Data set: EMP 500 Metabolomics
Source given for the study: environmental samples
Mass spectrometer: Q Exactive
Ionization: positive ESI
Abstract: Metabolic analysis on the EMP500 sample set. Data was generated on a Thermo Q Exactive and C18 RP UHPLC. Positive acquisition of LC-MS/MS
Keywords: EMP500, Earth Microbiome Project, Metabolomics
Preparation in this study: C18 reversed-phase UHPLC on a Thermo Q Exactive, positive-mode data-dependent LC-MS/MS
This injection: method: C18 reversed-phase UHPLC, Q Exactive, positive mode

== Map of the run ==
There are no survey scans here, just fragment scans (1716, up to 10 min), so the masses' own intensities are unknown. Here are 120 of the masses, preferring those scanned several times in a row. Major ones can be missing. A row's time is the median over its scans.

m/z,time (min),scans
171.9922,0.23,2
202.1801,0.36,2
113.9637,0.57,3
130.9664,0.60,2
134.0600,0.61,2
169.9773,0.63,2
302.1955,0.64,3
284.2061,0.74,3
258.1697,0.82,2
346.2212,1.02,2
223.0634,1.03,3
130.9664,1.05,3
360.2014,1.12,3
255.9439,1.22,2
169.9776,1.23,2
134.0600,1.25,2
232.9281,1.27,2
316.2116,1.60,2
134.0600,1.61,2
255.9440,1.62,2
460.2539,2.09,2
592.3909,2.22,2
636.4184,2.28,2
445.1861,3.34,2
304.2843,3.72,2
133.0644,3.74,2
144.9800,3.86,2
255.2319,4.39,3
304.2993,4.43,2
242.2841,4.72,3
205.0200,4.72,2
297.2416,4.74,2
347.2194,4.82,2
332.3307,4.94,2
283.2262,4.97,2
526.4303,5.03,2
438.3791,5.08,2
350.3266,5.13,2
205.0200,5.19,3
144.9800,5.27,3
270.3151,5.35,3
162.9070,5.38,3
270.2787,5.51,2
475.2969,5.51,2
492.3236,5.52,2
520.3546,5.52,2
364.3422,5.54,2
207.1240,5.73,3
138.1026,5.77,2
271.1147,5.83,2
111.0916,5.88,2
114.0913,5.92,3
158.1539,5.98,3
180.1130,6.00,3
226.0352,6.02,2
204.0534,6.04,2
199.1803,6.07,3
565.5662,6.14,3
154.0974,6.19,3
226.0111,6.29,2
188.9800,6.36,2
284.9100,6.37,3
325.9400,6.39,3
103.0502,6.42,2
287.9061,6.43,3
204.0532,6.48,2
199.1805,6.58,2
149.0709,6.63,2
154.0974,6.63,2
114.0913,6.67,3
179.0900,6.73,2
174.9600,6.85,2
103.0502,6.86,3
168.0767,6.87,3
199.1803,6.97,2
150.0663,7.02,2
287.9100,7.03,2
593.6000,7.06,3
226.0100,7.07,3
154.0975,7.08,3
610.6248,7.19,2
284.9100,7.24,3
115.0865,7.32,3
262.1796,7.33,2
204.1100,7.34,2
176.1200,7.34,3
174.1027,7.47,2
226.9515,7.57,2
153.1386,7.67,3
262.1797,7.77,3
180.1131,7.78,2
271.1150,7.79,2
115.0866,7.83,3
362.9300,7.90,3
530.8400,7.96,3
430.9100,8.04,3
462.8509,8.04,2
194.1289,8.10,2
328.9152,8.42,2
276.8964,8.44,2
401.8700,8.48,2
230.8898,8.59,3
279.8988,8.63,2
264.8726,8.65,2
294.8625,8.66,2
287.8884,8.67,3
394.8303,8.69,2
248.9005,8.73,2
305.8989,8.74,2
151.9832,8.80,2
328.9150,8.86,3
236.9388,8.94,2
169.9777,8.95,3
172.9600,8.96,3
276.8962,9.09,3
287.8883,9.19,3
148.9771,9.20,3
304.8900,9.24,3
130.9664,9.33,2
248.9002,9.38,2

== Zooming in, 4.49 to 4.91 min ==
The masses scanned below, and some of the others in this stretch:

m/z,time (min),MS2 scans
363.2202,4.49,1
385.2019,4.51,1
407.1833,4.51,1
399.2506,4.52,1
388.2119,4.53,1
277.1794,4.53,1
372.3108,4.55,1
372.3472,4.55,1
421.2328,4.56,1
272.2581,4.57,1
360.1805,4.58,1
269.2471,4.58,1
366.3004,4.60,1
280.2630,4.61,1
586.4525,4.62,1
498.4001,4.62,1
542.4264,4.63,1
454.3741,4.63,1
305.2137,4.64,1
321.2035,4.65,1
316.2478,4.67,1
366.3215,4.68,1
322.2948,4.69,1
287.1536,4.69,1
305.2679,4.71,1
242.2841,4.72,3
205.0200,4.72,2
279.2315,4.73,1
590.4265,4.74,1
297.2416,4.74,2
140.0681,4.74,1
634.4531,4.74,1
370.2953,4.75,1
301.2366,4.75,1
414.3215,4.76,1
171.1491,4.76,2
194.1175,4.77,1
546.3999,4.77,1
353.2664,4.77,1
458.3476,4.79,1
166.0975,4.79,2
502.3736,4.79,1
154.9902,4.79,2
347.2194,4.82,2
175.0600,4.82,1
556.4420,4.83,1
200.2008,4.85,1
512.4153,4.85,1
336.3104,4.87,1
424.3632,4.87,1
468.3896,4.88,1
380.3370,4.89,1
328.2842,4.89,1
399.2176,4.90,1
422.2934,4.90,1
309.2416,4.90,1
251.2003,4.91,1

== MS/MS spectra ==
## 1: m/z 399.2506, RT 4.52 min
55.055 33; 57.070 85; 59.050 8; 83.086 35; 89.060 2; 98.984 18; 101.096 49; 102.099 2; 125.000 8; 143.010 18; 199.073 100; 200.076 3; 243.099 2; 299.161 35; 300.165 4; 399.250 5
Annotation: Best structure, with high confidence: Tri(butoxyethyl)phosphate, CCCCOCCOP(=O)(OCCOCCCC)OCCOCCCC (C18H39O7P, [M+H]+). Likely class: Organic phosphoric acids and derivatives.
Possible structures for C18H39O7P [M+H]+ (probability): Tri(butoxyethyl)phosphate, CCCCOCCOP(=O)(OCCOCCCC)OCCOCCCC 97% | none of these 3%
Annotated peaks: 55.055 C4H7+ | 57.070 C4H9+ (piece *CCCC) | 59.050 C3H7O+ | 83.086 C6H11+ | 98.984 H4O4P+ | 101.096 C6H13O+ (piece *CCOCCCC) | 125.000 C2H6O4P+ | 143.010 C2H8O5P+ | 199.073 C6H16O5P+ | 299.161 C12H28O6P+ (piece *OP(=O)(OCCOCCCC)OCCOCCCC) | 399.250 C18H40O7P+ (precursor)

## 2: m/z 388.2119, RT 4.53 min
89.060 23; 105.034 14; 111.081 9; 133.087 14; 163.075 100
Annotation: Composition C22H30NO5+; not identified further.
Annotated peaks: 105.034 C7H5O+ | 111.081 C7H11O+ | 163.075 C10H11O2+

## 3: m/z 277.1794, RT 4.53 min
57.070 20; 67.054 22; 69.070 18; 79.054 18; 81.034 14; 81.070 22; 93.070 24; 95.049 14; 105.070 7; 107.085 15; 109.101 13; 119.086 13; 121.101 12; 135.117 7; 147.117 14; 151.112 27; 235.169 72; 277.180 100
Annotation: Composition C17H25O3+; not identified further.
Annotated peaks: 57.070 C4H9+ | 67.054 C5H7+ | 69.070 C5H9+ | 79.054 C6H7+ | 81.034 C5H5O+ | 81.070 C6H9+ | 93.070 C7H9+ | 95.049 C6H7O+ | 105.070 C8H9+ | 107.085 C8H11+ | 109.101 C8H13+ | 119.086 C9H11+ | 121.101 C9H13+ | 135.117 C10H15+ | 147.117 C11H15+ | 151.112 C10H15O+ | 235.169 C15H23O2+ | 277.180 C17H25O3+ (precursor)

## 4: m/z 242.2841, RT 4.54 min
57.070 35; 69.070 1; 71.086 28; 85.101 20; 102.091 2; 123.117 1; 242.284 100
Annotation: Composition C16H36N+; not identified further. Likely class: Organonitrogen compounds.
Annotated peaks: 57.070 C4H9+ | 71.086 C5H11+ | 85.101 C6H13+ | 242.284 C16H36N+ (precursor)

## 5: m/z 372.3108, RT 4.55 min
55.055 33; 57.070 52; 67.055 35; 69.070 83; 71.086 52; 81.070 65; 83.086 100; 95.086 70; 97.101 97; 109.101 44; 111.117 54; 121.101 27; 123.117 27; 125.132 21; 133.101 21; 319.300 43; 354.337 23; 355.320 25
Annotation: Likely formula C21H38O4 ([M+NH4]+, ion C21H42NO4+). Likely class: Fatty Acyls.
Annotated peaks: 55.055 C4H7+ | 57.070 C4H9+ | 67.055 C5H7+ | 69.070 C5H9+ | 71.086 C5H11+ | 81.070 C6H9+ | 83.086 C6H11+ | 95.086 C7H11+ | 97.101 C7H13+ | 109.101 C8H13+ | 111.117 C8H15+ | 121.101 C9H13+ | 123.117 C9H15+ | 125.132 C9H17+ | 133.101 C10H13+

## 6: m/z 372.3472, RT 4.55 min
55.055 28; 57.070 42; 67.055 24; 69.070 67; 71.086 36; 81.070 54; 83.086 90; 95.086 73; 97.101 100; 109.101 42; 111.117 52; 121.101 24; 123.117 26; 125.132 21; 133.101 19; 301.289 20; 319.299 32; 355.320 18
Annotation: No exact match. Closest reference: FA 22:1 amide ([M+H]+ 338.3417), shifted by +34.0055 (+H2O2). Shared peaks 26, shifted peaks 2. Formula C22H45NO3, [M+H]+. The link is tentative.
Annotated peaks: 55.055 C4H7+ | 57.070 C4H9+ | 67.055 C5H7+ | 69.070 C5H9+ | 71.086 C5H11+ | 81.070 C6H9+ | 83.086 C6H11+ | 95.086 C7H11+ | 97.101 C7H13+ | 109.101 C8H13+ | 111.117 C8H15+ | 121.101 C9H13+ | 123.117 C9H15+ | 125.132 C9H17+ | 355.320 C22H43O3+

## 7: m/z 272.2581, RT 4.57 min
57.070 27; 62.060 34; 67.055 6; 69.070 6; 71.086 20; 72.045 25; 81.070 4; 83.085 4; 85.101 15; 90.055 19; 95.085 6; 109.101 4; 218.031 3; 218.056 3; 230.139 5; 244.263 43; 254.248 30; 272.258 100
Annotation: Level 3: NAE 14:0 | C16H33NO2 | [M+H]+.
Annotated peaks: 57.070 C4H9+ | 62.060 C2H8NO+ | 67.055 C5H7+ | 69.070 C5H9+ | 71.086 C5H11+ | 72.045 C3H6NO+ | 81.070 C6H9+ | 83.085 C6H11+ | 85.101 C6H13+ | 90.055 C3H8NO2+ | 95.085 C7H11+ | 109.101 C8H13+ | 244.263 C15H34NO+ | 254.248 C16H32NO+ | 272.258 C16H34NO2+ (precursor)

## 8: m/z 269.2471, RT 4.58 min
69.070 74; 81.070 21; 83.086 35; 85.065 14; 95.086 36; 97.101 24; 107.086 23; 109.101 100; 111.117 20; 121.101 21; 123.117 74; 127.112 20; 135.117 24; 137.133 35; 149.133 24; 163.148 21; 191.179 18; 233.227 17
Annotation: Level 3: related to FA 16:1, with +CH2 (+14.0157 Da). 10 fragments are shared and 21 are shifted. Formula C17H32O2, [M+H]+. Probably one more CH2 (methylated form or homolog); the site is not known. The link is tentative.
Annotated peaks: 69.070 C5H9+ | 81.070 C6H9+ | 83.086 C6H11+ | 85.065 C5H9O+ | 95.086 C7H11+ | 97.101 C7H13+ | 107.086 C8H11+ | 109.101 C8H13+ | 111.117 C8H15+ | 121.101 C9H13+ | 123.117 C9H15+ | 127.112 C8H15O+ | 135.117 C10H15+ | 137.133 C10H17+ | 191.179 C14H23+

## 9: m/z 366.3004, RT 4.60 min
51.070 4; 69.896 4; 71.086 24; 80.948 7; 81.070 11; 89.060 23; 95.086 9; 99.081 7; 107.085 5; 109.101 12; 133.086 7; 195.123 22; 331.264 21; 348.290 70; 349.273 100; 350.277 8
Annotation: Composition C22H40NO3+; not identified further.
Annotated peaks: 71.086 C5H11+ | 81.070 C6H9+ | 95.086 C7H11+ | 99.081 C6H11O+ | 107.085 C8H11+ | 109.101 C8H13+ | 331.264 C22H35O2+ | 348.290 C22H38NO2+ | 349.273 C22H37O3+

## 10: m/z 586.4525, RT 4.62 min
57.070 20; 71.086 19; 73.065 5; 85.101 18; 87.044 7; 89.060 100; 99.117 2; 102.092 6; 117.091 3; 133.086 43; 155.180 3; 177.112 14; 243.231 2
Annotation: Composition C29H64NO10+; not identified further. Likely class: Organooxygen compounds.
Annotated peaks: 57.070 C4H9+ | 71.086 C5H11+ | 73.065 C4H9O+ | 85.101 C6H13+ | 87.044 C4H7O2+ | 89.060 C4H9O2+ | 133.086 C6H13O3+ | 177.112 C8H17O4+

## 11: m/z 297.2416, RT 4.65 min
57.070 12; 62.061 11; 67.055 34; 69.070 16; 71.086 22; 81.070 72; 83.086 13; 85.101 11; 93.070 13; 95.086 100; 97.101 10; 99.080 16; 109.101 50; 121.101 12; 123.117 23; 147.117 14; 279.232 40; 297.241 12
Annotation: Composition C18H33O3+; not identified further.
Annotated peaks: 57.070 C4H9+ | 67.055 C5H7+ | 69.070 C5H9+ | 71.086 C5H11+ | 81.070 C6H9+ | 83.086 C6H11+ | 85.101 C6H13+ | 93.070 C7H9+ | 95.086 C7H11+ | 97.101 C7H13+ | 99.080 C6H11O+ | 109.101 C8H13+ | 121.101 C9H13+ | 123.117 C9H15+ | 147.117 C11H15+ | 279.232 C18H31O2+ | 297.241 C18H33O3+ (precursor)

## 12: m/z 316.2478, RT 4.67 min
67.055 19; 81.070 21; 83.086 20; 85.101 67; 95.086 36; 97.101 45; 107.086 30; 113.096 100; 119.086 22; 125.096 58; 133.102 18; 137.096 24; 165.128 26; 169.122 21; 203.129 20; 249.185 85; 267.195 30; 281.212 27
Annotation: Likely formula C17H30O4 ([M+NH4]+, ion C17H34NO4+).
Annotated peaks: 67.055 C5H7+ | 81.070 C6H9+ | 83.086 C6H11+ | 85.101 C6H13+ | 95.086 C7H11+ | 97.101 C7H13+ | 107.086 C8H11+ | 113.096 C7H13O+ | 119.086 C9H11+ | 125.096 C8H13O+ | 133.102 C10H13+ | 137.096 C9H13O+ | 165.128 C11H17O+ | 169.122 C10H17O2+ | 203.129 C10H19O4+ | 249.185 C16H25O2+ | 267.195 C16H27O3+ | 281.212 C17H29O3+

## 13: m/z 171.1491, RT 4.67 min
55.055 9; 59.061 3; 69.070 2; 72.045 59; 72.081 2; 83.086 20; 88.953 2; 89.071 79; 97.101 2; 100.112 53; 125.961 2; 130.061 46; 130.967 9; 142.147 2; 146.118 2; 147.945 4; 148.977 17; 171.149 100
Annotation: Likely formula C9H18N2O ([M+H]+, ion C9H19N2O+).
Annotated peaks: 55.055 C4H7+ | 72.045 C3H6NO+ | 83.086 C6H11+ | 89.071 C3H9N2O+ | 100.112 C6H14N+ | 171.149 C9H19N2O+ (precursor)

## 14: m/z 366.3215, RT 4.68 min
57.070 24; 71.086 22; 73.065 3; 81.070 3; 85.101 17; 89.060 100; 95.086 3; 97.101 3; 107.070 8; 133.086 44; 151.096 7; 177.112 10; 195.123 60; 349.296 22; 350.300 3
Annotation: Likely formula C19H40O5 ([M+NH4]+, ion C19H44NO5+). Likely class: Organooxygen compounds.
Possible structures for C19H40O5 [M+NH4]+ (probability): 2-[2-[2-(2-undecoxyethoxy)ethoxy]ethoxy]ethanol, CCCCCCCCCCCOCCOCCOCCOCCO 50% | 2-[2-[2-[2-(9-methyldecoxy)ethoxy]ethoxy]ethoxy]ethanol, CC(C)CCCCCCCCOCCOCCOCCOCCO 4% | none of these 46%
Annotated peaks: 57.070 C4H9+ | 71.086 C5H11+ | 85.101 C6H13+ | 107.070 C4H11O3+ | 151.096 C6H15O4+ | 195.123 C8H19O5+ | 349.296 C19H41O5+

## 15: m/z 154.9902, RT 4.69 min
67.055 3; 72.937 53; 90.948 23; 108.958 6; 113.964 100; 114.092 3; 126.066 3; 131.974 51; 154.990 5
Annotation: Likely inorganic or metal-containing ion.

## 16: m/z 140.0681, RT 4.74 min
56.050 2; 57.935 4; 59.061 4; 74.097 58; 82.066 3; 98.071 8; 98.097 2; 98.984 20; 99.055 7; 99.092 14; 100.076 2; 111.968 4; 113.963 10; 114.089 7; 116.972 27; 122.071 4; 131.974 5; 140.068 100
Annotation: Low-mass fragments fit 99.055 C4H7N2O+.

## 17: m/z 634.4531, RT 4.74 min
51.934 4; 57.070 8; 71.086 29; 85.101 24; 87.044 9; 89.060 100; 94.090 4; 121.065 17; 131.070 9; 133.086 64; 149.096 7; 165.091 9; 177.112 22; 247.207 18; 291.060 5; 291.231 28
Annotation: Neutral formula C33H60O10 ([M+NH4]+); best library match Nonoxynol-9, SMILES CCCCCCCCCc1ccc(OCCOCCOCCOCCOCCOCCOCCOCCOCCO)cc1. Compound class: Benzenoids > Phenol ethers.
Annotated peaks: 57.070 C4H9+ (piece *CCCC) | 71.086 C5H11+ (piece *CCCCC) | 85.101 C6H13+ (piece *CCCCCC) | 87.044 C4H7O2+ | 89.060 C4H9O2+ (piece *CCOCCO) | 121.065 C8H9O+ | 131.070 C6H11O3+ | 133.086 C6H13O3+ (piece *CCOCCOCCO) | 149.096 C10H13O+ | 165.091 C10H13O2+ | 177.112 C8H17O4+ (piece *CCOCCOCCOCCO) | 247.207 C17H27O+ (piece *CCOc1ccc(CCCCCCCCC)cc1) | 291.231 C19H31O2+ (piece *CCOCCOc1ccc(CCCCCCCCC)cc1)

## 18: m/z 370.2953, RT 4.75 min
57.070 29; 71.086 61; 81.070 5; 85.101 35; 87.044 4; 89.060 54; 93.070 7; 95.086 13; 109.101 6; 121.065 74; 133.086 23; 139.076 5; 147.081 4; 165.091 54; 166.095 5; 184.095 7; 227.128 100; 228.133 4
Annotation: Likely formula C21H36O4 ([M+NH4]+, ion C21H40NO4+). Likely class: Phenol ethers.
Annotated peaks: 57.070 C4H9+ | 71.086 C5H11+ | 81.070 C6H9+ | 85.101 C6H13+ | 87.044 C4H7O2+ | 93.070 C7H9+ | 95.086 C7H11+ | 109.101 C8H13+ | 121.065 C8H9O+ | 139.076 C8H11O2+ | 165.091 C10H13O2+ | 227.128 C12H19O4+

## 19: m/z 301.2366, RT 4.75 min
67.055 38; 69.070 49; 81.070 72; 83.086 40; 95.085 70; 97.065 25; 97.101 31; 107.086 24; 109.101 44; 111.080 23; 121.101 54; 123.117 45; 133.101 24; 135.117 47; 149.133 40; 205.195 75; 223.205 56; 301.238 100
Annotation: Likely formula C17H32O4 ([M+H]+, ion C17H33O4+).
Annotated peaks: 67.055 C5H7+ | 69.070 C5H9+ | 81.070 C6H9+ | 83.086 C6H11+ | 95.085 C7H11+ | 97.065 C6H9O+ | 97.101 C7H13+ | 107.086 C8H11+ | 109.101 C8H13+ | 111.080 C7H11O+ | 121.101 C9H13+ | 123.117 C9H15+ | 133.101 C10H13+ | 135.117 C10H15+ | 149.133 C11H17+ | 205.195 C15H25+ | 223.205 C15H27O+ | 301.238 C17H33O4+ (precursor)

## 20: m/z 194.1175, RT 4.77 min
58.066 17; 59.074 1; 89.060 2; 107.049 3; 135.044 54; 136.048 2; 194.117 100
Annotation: Likely formula C11H16NO2 ([M]+, ion C11H16NO2+).
Possible structures for C11H16NO2 [M]+ (probability): (4-carboxyphenyl)methyl-trimethylazanium, C[N+](C)(C)Cc1ccc(C(=O)O)cc1 57% | (3-carboxyphenyl)methyl-trimethylazanium, C[N+](C)(C)Cc1cccc(C(=O)O)c1 6% | none of these 37%
Annotated peaks: 58.066 C3H8N+ | 107.049 C7H7O+ | 135.044 C8H7O2+ | 194.117 C11H16NO2+ (precursor)

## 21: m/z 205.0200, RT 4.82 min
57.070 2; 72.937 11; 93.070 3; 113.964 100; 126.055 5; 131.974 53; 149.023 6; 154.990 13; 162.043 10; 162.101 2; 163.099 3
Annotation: Likely inorganic or metal-containing ion.

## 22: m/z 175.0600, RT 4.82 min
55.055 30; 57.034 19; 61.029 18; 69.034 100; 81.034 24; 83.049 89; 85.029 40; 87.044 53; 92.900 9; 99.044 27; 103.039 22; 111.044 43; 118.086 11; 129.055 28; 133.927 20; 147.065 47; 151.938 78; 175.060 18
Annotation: Likely formula C7H10O5 ([M+H]+, ion C7H11O5+).
Possible structures (probability): O=COC1COC2C(O)COC12 as [M+H]+ 41% | [2-(3,4-dihydroxyoxolan-2-yl)-2-hydroxyethyl] formate, O=COCC(O)C1OCC(O)C1O as [M+H-H2O]+ 6% | 3,5,10,11-tetraoxatricyclo[6.2.1.02,6]undecan-7-ol, OC1C2COC(O2)C2OCOC12 as [M+H]+ 6% | none of these 47%
Annotated peaks: 55.055 C4H7+ | 57.034 C3H5O+ | 61.029 C2H5O2+ | 69.034 C4H5O+ | 81.034 C5H5O+ | 83.049 C5H7O+ | 85.029 C4H5O2+ | 87.044 C4H7O2+ | 99.044 C5H7O2+ | 103.039 C4H7O3+ | 111.044 C6H7O2+ | 129.055 C6H9O3+ | 147.065 C6H11O4+ | 175.060 C7H11O5+ (precursor)

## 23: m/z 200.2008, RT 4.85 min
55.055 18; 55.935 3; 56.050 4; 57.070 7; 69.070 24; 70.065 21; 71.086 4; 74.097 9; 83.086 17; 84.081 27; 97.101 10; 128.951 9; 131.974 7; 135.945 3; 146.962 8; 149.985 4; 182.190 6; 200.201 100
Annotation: Composition C12H26NO+; not identified further.
Annotated peaks: 55.055 C4H7+ | 56.050 C3H6N+ | 57.070 C4H9+ | 69.070 C5H9+ | 70.065 C4H8N+ | 71.086 C5H11+ | 74.097 C4H12N+ | 83.086 C6H11+ | 84.081 C5H10N+ | 97.101 C7H13+ | 182.190 C12H24N+ | 200.201 C12H26NO+ (precursor)

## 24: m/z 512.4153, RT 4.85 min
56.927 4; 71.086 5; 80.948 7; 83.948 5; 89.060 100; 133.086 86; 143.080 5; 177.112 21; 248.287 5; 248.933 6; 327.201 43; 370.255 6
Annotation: Likely formula C26H54O8 ([M+NH4]+, ion C26H58NO8+). Likely class: Organooxygen compounds.
Annotated peaks: 71.086 C5H11+ | 89.060 C4H9O2+ | 133.086 C6H13O3+ | 177.112 C8H17O4+ | 327.201 C14H31O8+

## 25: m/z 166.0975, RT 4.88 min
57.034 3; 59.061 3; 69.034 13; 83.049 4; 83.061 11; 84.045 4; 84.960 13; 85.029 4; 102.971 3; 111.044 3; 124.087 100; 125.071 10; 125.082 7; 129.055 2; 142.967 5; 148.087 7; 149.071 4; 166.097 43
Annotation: Likely formula C8H11N3O ([M+H]+, ion C8H12N3O+).
Annotated peaks: 69.034 C4H5O+ | 83.061 C4H7N2+ | 84.045 C4H6NO+ | 124.087 C6H10N3+ | 125.071 C6H9N2O+ | 148.087 C8H10N3+ | 166.097 C8H12N3O+ (precursor)

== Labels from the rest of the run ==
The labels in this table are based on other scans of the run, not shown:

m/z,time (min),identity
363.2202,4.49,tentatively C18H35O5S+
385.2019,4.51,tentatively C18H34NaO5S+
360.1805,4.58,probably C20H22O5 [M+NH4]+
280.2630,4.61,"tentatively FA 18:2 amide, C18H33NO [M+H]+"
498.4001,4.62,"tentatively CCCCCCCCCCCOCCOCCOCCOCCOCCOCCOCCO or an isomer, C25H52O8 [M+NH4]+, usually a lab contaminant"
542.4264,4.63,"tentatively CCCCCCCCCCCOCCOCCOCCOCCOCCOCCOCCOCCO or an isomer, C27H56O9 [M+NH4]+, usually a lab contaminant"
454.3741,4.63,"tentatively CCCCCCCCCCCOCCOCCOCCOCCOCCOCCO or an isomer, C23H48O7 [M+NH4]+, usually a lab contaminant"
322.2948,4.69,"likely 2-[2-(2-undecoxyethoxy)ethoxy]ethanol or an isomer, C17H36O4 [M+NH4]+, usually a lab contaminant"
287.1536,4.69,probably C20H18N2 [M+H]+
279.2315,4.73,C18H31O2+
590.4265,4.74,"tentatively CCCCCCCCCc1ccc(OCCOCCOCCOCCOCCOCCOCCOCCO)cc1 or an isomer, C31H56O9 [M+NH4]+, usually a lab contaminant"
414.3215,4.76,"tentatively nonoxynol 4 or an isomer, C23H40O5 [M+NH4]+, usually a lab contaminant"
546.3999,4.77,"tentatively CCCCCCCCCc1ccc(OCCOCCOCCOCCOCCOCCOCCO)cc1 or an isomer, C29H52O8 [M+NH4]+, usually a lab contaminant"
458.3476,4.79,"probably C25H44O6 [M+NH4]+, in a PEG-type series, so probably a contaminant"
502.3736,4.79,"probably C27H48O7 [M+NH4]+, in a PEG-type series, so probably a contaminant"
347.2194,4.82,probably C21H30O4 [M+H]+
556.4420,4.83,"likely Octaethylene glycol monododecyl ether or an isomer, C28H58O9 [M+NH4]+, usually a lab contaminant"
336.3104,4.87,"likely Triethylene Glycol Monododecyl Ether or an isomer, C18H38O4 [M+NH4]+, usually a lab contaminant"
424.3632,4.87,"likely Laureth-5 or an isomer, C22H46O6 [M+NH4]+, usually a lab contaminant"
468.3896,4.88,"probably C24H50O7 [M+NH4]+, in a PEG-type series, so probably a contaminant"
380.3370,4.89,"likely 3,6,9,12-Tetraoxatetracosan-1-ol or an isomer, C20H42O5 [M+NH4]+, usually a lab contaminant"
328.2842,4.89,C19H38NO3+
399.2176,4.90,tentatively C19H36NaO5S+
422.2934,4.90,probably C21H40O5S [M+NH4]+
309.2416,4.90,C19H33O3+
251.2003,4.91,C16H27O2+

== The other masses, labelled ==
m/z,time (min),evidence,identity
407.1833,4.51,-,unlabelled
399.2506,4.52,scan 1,"Tri(butoxyethyl)phosphate, C18H39O7P [M+H]+, usually a lab contaminant"
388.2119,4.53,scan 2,C22H30NO5+
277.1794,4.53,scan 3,C17H25O3+
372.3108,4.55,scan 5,probably C21H38O4 [M+NH4]+
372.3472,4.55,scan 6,probably C22H45NO3 [M+H]+
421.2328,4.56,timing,"probably [M+Na]+ of the molecule that gives 399.2506 (Tri(butoxyethyl)phosphate), usually a lab contaminant"
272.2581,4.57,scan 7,"NAE 14:0, C16H33NO2 [M+H]+"
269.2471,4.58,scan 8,probably C17H32O2 [M+H]+
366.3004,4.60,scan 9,C22H40NO3+
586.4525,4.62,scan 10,"C29H64NO10+, in a PEG-type series, so probably a contaminant"
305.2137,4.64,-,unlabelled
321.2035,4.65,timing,probably [M+Na]+ of the molecule that gives 316.2478 (C17H30O4)
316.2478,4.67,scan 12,probably C17H30O4 [M+NH4]+
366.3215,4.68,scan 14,"probably C19H40O5 [M+NH4]+, in a PEG-type series, so probably a contaminant"
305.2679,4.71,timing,"probably [M+H]+ of the molecule that gives 322.2948 (likely 2-[2-(2-undecoxyethoxy)ethoxy]ethanol or an isomer), usually a lab contaminant"
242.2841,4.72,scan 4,C16H36N+
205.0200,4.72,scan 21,probably an inorganic or metal-containing ion
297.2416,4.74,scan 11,C18H33O3+
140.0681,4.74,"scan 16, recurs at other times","unlabelled (perhaps background, or a peak's tail)"
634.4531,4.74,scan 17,"putatively Nonoxynol-9, C33H60O10 [M+NH4]+, usually a lab contaminant"
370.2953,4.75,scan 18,"probably C21H36O4 [M+NH4]+, in a PEG-type series, so probably a contaminant"
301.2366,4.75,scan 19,probably C17H32O4 [M+H]+
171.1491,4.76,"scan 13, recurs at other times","probably C9H18N2O [M+H]+ (perhaps background, or a peak's tail)"
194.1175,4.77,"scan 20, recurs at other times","probably C11H16NO2 [M]+ (perhaps background, or a peak's tail)"
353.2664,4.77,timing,"probably [M+H]+ of the molecule that gives 370.2953 (C21H36O4), in a PEG-type series, so probably a contaminant"
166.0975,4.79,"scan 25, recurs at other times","probably C8H11N3O [M+H]+ (perhaps background, or a peak's tail)"
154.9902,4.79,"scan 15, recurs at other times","probably an inorganic or metal-containing ion (perhaps background, or a peak's tail)"
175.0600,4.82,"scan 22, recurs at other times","probably C7H10O5 [M+H]+ (perhaps background, or a peak's tail)"
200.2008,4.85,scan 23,C12H26NO+
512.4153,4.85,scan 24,"probably C26H54O8 [M+NH4]+, in a PEG-type series, so probably a contaminant"

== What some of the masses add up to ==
- At 4.52 min, 2 masses probably come from one molecule, Tri(butoxyethyl)phosphate (C18H39O7P), usually a lab contaminant: 399.2506 [M+H]+ and 421.2328 [M+Na]+.
- At 4.67 min, 2 masses probably come from one molecule, C17H30O4: 316.2478 [M+NH4]+ and 321.2035 [M+Na]+.
- At 4.69 min, 2 masses probably come from one molecule, likely 2-[2-(2-undecoxyethoxy)ethoxy]ethanol or an isomer (C17H36O4), usually a lab contaminant: 322.2948 [M+NH4]+ and 305.2679 [M+H]+.
- At 4.75 min, 2 masses probably come from one molecule, C21H36O4, in a PEG-type series, so probably a contaminant: 370.2953 [M+NH4]+ and 353.2664 [M+H]+.